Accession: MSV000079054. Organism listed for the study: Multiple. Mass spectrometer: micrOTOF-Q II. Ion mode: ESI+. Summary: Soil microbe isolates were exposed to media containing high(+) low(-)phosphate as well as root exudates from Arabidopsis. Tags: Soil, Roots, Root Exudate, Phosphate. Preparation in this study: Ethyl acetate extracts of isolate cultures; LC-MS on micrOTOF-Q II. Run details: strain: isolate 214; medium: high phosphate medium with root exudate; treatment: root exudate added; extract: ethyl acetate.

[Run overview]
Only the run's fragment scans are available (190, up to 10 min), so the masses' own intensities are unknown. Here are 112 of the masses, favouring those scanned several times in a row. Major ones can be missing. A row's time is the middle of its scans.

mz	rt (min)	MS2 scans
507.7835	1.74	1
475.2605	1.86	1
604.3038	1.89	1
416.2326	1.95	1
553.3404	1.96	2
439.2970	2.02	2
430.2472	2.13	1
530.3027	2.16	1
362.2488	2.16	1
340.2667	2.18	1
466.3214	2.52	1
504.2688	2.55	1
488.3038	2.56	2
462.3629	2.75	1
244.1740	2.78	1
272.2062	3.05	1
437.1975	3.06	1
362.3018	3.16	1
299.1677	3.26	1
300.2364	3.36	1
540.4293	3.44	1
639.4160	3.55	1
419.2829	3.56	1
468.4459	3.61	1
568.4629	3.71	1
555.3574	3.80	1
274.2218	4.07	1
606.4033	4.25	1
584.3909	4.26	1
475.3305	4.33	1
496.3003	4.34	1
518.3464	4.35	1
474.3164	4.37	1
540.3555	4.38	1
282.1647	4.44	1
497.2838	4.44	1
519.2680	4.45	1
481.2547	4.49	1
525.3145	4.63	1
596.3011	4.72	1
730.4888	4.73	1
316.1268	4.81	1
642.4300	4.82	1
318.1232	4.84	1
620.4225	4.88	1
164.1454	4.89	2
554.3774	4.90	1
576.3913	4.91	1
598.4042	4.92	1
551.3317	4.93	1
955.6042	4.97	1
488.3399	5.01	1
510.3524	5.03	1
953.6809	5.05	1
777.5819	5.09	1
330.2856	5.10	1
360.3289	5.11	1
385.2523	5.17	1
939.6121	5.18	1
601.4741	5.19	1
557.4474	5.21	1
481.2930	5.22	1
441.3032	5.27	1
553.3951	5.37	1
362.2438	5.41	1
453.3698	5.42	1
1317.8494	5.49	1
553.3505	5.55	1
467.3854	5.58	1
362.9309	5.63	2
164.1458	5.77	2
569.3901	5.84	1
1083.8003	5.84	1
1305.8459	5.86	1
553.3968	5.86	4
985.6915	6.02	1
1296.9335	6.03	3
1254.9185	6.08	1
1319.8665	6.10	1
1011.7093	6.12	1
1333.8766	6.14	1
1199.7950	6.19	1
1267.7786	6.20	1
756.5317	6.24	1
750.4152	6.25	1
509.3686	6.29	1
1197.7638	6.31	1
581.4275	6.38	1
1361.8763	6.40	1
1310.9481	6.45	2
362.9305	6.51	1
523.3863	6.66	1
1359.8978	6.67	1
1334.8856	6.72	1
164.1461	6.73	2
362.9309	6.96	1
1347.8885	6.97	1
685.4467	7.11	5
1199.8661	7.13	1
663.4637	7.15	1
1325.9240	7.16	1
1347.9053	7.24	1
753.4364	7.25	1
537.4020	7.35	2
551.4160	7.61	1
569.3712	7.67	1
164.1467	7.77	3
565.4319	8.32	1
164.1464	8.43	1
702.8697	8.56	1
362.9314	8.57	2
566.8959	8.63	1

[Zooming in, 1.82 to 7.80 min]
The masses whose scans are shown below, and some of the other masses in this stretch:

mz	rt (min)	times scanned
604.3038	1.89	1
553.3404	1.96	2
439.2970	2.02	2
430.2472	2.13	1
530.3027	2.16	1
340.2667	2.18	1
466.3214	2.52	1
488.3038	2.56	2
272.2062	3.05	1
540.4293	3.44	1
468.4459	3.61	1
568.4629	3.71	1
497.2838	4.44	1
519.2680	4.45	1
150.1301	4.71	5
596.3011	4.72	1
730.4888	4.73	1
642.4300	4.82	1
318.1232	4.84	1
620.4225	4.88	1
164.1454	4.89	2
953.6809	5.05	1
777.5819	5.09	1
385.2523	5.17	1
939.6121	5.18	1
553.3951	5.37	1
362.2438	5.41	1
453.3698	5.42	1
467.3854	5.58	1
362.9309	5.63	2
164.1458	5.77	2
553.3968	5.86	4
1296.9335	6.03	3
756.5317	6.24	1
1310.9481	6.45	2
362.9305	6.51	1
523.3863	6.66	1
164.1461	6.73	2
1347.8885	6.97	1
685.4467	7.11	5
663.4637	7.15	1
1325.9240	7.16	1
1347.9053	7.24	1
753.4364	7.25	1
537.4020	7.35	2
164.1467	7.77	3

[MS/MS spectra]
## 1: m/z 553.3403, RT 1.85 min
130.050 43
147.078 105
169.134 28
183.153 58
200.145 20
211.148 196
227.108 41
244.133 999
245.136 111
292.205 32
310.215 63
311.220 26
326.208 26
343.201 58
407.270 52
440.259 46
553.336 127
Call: [M+H]+ of C26H44N6O7; a weak lead is CC(C)CC(N)C(=O)N1CCCC1C(=O)NC(C(=O)N1CCCC1C(=O)NC(CCC(N)=O)C(=O)O)C(C)C or something close to it. Confidence 0.53.
Peak formulas, by exact mass: 130.050 C5H8NO3+ | 147.078 C5H11N2O3+ | 211.148 C16H19+ | 244.133 C15H18NO2+ | 440.259 C25H34N3O4+ | 553.336 C26H45N6O7+ (precursor)

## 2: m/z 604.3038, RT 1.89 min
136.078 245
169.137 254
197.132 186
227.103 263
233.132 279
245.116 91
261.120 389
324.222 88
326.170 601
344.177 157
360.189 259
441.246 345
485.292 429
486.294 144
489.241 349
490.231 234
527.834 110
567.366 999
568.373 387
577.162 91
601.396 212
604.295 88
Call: Best ion formula, uncertain: C29H42N5O9+. This scan alone may not settle the call. Confidence 0.83.
Peak formulas, by exact mass: 197.132 C15H17+ | 227.103 C10H15N2O4+ | 233.132 C18H17+ | 245.116 C15H17O3+ | 261.120 C9H17N4O5+ | 344.177 C10H26N5O8+ | 604.295 C29H42N5O9+ (precursor)

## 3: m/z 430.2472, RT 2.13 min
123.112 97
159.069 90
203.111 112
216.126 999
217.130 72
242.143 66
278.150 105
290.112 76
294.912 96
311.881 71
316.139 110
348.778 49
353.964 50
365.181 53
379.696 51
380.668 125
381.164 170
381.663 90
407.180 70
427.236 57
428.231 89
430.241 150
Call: The ion is C21H36NO8+. This scan alone may not settle the call. Some main peaks are unassigned, so the spectrum may be mixed.

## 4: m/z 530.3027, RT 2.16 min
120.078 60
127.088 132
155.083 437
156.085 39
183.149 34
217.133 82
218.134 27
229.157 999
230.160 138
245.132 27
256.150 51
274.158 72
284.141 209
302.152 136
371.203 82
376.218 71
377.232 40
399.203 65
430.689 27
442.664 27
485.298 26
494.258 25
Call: [M+H]+ of C27H39N5O6; a weak lead is CCC(C)C(NC(=O)C1CCCN1C(=O)CNC(=O)C1CCCN1C(=O)C(N)Cc1ccccc1)C(=O)O or something close to it. Confidence 0.52. Likely class: Polypeptides.
Ranked candidates for C27H39N5O6 [M+H]+: CCC(C)C(NC(=O)C1CCCN1C(=O)CNC(=O)C1CCCN1C(=O)C(N)Cc1ccccc1)C(=O)O (36%) | CC(C)CC(NC(=O)C1CCCN1C(=O)CNC(=O)C1CCCN1C(=O)C(N)Cc1ccccc1)C(=O)O (in silico) (8%) | CCC(C)C(NC(=O)C1CCCN1C(=O)C(Cc1ccccc1)NC(=O)C1CCCN1C(=O)CN)C(=O)O (4%) | something else (52%)
Peak formulas, by exact mass: 127.088 C6H11N2O+ | 155.083 C7H11N2O2+ | 217.133 C13H17N2O+ | 256.150 C8H22N3O6+ | 302.152 C16H20N3O3+ | 376.218 C15H30N5O6+

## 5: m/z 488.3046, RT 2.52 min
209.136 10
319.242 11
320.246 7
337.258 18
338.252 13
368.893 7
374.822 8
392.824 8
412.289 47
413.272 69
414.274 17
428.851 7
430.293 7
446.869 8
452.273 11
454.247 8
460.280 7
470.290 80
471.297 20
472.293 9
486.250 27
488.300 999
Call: Tentatively glycocholic acid, CC(CCC(=O)NCC(=O)O)C1CCC2C3C(O)CC4CC(O)CCC4(C)C3CC(O)C12C (C26H43NO6, [M+Na]+). Confidence 0.60. Likely class: Steroids and steroid derivatives.
Ranked candidates for C26H43NO6 [M+Na]+: glycocholic acid, CC(CCC(=O)NCC(=O)O)C1CCC2C3C(O)CC4CC(O)CCC4(C)C3CC(O)C12C (60%) | CC(CCC(=O)NCC(=O)O)C1CCC2C3(O)CCC4CC(O)CCC4(C)C3CC(O)C12C (4%) | something else (36%)
Peak formulas, by exact mass: 320.246 C16H34NO5+ | 337.258 C17H37O6+ | 338.252 C16H36NO6+ | 412.289 C26H38NO3+ | 413.272 C26H37O4+ | 470.290 C26H41NNaO5+ | 488.300 C26H43NNaO6+ (precursor)

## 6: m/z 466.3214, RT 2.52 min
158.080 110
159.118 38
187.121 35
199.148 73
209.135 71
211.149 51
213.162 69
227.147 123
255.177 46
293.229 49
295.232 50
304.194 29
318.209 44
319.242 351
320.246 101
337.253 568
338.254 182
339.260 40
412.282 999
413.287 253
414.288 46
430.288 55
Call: Appears at about the same time as scan 5, and the two masses fit one molecule, C26H43NO6, as [M+Na]+ there and [M+H]+ here. Tentatively glycocholic acid, CC(CCC(=O)NCC(=O)O)C1CCC2C3C(O)CC4CC(O)CCC4(C)C3CC(O)C12C (C26H43NO6, [M+H]+). Confidence 0.56. Likely class: Steroids and steroid derivatives.
Ranked candidates for C26H43NO6 [M+H]+: glycocholic acid, CC(CCC(=O)NCC(=O)O)C1CCC2C3C(O)CC4CC(O)CCC4(C)C3CC(O)C12C (56%) | CC(CCC(=O)NCC(=O)O)C1CCC2C3(O)CCC4CC(O)CCC4(C)C3CC(O)C12C (6%) | something else (38%)
Peak formulas, by exact mass: 158.080 C7H12NO3+ | 199.148 C15H19+ | 211.149 C16H19+ | 213.162 C16H21+ | 293.229 C15H33O5+ | 318.209 C19H28NO3+ | 319.242 C24H31+ | 337.253 C24H33O+

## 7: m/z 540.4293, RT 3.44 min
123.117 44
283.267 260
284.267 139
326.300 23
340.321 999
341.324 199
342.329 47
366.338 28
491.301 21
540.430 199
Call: Ion C31H58NO6+, likely [M+H]+ of C31H57NO6; structure open. Confidence 0.81.
Ranked candidates for C31H57NO6 [M+H]+: CCCCCCCCCCCCCCCC(=O)OCCN1C(C)(C)CC(OC(=O)CCC(=O)O)CC1(C)C (in silico) (23%) | something else (77%)
Peak formulas, by exact mass: 123.117 C9H15+ | 340.321 C21H42NO2+ | 540.430 C31H58NO6+ (precursor)

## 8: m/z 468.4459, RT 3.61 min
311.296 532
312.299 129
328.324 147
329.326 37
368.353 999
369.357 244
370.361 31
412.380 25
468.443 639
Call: Best ion formula, uncertain: C29H58NO3+. This scan alone may not settle the call. Confidence 0.70.
Ranked candidates for C29H57NO3 [M+H]+: CCCCCCCCCCCCCCCCCC(=O)OCCN1C(C)(C)CC(O)CC1(C)C (47%) | something else (53%)
Peak formulas, by exact mass: 311.296 C20H39O2+ | 328.324 C20H42NO2+ | 368.353 C23H46NO2+ | 468.443 C29H58NO3+ (precursor)

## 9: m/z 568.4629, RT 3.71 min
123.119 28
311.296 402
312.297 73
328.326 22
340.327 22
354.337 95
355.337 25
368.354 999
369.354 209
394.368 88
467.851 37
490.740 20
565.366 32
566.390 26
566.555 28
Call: Ion C33H62NO6+, likely [M+H]+ of C33H61NO6; structure open. Confidence 0.87.
Ranked candidates for C33H61NO6 [M+H]+: CCCCCCCCCCCCCCCCCC(=O)OCCN1C(C)(C)CC(OC(=O)CCC(=O)O)CC1(C)C (in silico) (22%) | something else (78%)
Peak formulas, by exact mass: 311.296 C20H39O2+ | 354.337 C22H44NO2+ | 368.354 C23H46NO2+ | 394.368 C25H48NO2+

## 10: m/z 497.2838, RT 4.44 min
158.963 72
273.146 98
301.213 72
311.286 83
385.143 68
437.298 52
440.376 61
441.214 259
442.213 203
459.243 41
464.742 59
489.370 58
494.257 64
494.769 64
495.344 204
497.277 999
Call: The ion is C28H43NaO4P+. This ion alone may not settle the call.

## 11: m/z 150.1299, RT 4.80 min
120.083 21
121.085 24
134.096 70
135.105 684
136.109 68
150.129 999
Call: Best ion formula, uncertain: C10H16N+. Confidence 0.90.
Peak formulas, by exact mass: 134.096 C9H12N+ | 150.129 C10H16N+ (precursor)

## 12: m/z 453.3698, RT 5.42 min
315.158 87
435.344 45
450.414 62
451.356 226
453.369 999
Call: Best ion formula, uncertain: C29H50NaO2+.

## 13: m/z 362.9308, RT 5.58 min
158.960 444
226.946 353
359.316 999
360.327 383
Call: Reads as inorganic or metal-containing ion. This scan alone may not settle the call. Confidence 0.77.

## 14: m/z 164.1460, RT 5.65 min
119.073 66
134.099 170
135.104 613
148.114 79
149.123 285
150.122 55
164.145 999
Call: Ion C11H18N+, likely [M+H]+ of C11H17N; structure open. Confidence 0.79.
Peak formulas, by exact mass: 148.114 C10H14N+ | 164.145 C11H18N+ (precursor)

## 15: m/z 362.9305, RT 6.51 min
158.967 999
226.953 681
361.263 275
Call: Reads as inorganic or metal-containing ion. This scan alone may not settle the call. Confidence 0.75.

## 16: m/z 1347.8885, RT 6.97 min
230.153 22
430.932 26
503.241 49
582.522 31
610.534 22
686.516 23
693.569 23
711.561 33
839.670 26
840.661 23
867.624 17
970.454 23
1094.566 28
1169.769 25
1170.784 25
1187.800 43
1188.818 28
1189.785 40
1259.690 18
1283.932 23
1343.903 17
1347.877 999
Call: Best ion formula, uncertain: C84H126NaO8P2+. This ion alone may not settle the call.

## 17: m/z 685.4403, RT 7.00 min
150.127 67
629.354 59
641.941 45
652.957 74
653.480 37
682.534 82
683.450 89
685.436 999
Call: Best ion formula, uncertain: C42H63NaO4P+. This ion alone may not settle the call.

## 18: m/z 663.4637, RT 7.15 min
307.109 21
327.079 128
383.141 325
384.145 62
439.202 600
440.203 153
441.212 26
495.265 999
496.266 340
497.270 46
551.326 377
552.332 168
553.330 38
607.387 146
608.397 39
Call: [M+H]+ of C42H63O4P, probably Tris(2,4-di-tert-butylphenyl)phosphate, CC(C)(C)c1ccc(OP(=O)(Oc2ccc(C(C)(C)C)cc2C(C)(C)C)Oc2ccc(C(C)(C)C)cc2C(C)(C)C)c(C(C)(C)C)c1. Confidence 0.84. Likely class: Organic phosphoric acids and derivatives.
Ranked candidates for C42H63O4P [M+H]+: Tris(2,4-di-tert-butylphenyl)phosphate, CC(C)(C)c1ccc(OP(=O)(Oc2ccc(C(C)(C)C)cc2C(C)(C)C)Oc2ccc(C(C)(C)C)cc2C(C)(C)C)c(C(C)(C)C)c1 (84%) | something else (16%)
Peak formulas, by exact mass: 383.141 C22H24O4P+ | 439.202 C26H32O4P+ | 495.265 C30H40O4P+ | 551.326 C34H48O4P+ | 607.387 C38H56O4P+

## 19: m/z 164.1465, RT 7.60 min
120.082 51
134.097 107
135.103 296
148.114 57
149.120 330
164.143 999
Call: Ion C11H18N+, likely [M+H]+ of C11H17N; structure open. Confidence 0.74.
Peak formulas, by exact mass: 120.082 C8H10N+ | 134.097 C9H12N+ | 148.114 C10H14N+ | 164.143 C11H18N+ (precursor)

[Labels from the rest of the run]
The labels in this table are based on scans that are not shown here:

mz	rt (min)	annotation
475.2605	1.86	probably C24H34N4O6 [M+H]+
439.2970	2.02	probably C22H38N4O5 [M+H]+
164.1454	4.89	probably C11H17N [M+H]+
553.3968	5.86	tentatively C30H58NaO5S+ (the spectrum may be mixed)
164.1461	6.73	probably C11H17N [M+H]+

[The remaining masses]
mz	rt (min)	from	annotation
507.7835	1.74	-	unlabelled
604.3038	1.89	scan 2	tentatively C29H42N5O9+
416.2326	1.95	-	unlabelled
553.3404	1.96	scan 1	tentatively CC(C)CC(N)C(=O)N1CCCC1C(=O)NC(C(=O)N1CCCC1C(=O)NC(CCC(N)=O)C(=O)O)C(C)C or an isomer, C26H44N6O7 [M+H]+
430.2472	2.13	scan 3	probably C21H36NO8+ (the spectrum may be mixed)
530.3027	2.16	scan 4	tentatively CCC(C)C(NC(=O)C1CCCN1C(=O)CNC(=O)C1CCCN1C(=O)C(N)Cc1ccccc1)C(=O)O or an isomer, C27H39N5O6 [M+H]+
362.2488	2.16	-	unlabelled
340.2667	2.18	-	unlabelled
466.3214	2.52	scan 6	tentatively glycocholic acid, C26H43NO6 [M+H]+
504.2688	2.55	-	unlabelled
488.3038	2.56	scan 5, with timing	probably [M+Na]+ of the molecule that gives 466.3214 (tentatively glycocholic acid)
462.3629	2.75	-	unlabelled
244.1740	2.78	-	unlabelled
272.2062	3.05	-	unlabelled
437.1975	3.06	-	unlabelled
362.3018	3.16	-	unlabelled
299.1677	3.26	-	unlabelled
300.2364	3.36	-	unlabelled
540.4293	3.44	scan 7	probably C31H57NO6 [M+H]+
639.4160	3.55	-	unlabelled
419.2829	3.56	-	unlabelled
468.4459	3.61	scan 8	tentatively C29H58NO3+
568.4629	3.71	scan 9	probably C33H61NO6 [M+H]+
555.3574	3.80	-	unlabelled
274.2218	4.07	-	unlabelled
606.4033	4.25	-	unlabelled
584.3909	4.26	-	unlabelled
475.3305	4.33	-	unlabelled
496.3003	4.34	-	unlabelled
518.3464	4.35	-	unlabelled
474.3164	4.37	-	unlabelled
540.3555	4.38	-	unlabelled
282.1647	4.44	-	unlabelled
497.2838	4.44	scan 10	probably C28H43NaO4P+
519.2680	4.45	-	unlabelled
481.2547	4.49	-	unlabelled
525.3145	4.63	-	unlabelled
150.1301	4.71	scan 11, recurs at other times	tentatively C10H16N+ (perhaps background, or a peak's tail)
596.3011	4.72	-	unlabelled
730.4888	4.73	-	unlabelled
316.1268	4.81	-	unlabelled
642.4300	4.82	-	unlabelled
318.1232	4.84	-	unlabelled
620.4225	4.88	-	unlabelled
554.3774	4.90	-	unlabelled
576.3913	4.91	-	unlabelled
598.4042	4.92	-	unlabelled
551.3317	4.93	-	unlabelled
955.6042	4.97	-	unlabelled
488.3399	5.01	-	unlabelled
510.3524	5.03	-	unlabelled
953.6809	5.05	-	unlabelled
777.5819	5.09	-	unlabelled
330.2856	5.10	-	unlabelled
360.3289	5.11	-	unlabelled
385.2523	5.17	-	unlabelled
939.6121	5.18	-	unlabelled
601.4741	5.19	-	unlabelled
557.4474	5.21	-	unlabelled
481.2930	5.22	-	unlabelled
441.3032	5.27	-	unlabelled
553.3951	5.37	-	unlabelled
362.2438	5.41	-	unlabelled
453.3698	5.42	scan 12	tentatively C29H50NaO2+
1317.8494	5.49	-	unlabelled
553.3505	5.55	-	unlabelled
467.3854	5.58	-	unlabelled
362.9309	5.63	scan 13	probably an inorganic or metal-containing ion
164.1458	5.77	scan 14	probably C11H17N [M+H]+
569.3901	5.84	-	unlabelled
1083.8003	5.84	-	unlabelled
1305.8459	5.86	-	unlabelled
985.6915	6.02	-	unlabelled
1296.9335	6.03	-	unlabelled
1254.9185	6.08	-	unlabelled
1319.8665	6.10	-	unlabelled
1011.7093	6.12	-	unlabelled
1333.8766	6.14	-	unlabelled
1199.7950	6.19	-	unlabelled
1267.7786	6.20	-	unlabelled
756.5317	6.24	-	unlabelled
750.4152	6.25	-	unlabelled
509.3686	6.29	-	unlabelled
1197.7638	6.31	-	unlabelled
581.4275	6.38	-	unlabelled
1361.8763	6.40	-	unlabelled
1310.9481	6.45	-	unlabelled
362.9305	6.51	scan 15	probably an inorganic or metal-containing ion
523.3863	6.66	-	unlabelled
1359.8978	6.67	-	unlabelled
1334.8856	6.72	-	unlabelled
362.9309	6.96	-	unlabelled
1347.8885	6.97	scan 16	tentatively C84H126NaO8P2+
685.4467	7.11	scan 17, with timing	probably [M+Na]+ of the molecule that gives 663.4637 (likely Tris(2,4-di-tert-butylphenyl)phosphate), usually a lab contaminant
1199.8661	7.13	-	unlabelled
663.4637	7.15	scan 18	likely Tris(2,4-di-tert-butylphenyl)phosphate, C42H63O4P [M+H]+, usually a lab contaminant
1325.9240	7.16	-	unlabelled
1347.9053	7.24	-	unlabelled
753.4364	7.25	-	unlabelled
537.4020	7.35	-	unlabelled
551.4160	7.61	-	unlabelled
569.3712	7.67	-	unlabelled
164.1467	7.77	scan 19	probably C11H17N [M+H]+
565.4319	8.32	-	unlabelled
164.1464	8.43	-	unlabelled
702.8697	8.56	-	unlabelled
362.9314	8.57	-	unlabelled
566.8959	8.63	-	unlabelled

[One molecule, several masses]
- At 2.52 min, 2 masses probably come from one molecule, tentatively glycocholic acid (C26H43NO6): 466.3214 [M+H]+ and 488.3038 [M+Na]+.
- At 7.15 min, 2 masses probably come from one molecule, likely Tris(2,4-di-tert-butylphenyl)phosphate (C42H63O4P), usually a lab contaminant: 663.4637 [M+H]+ and 685.4467 [M+Na]+.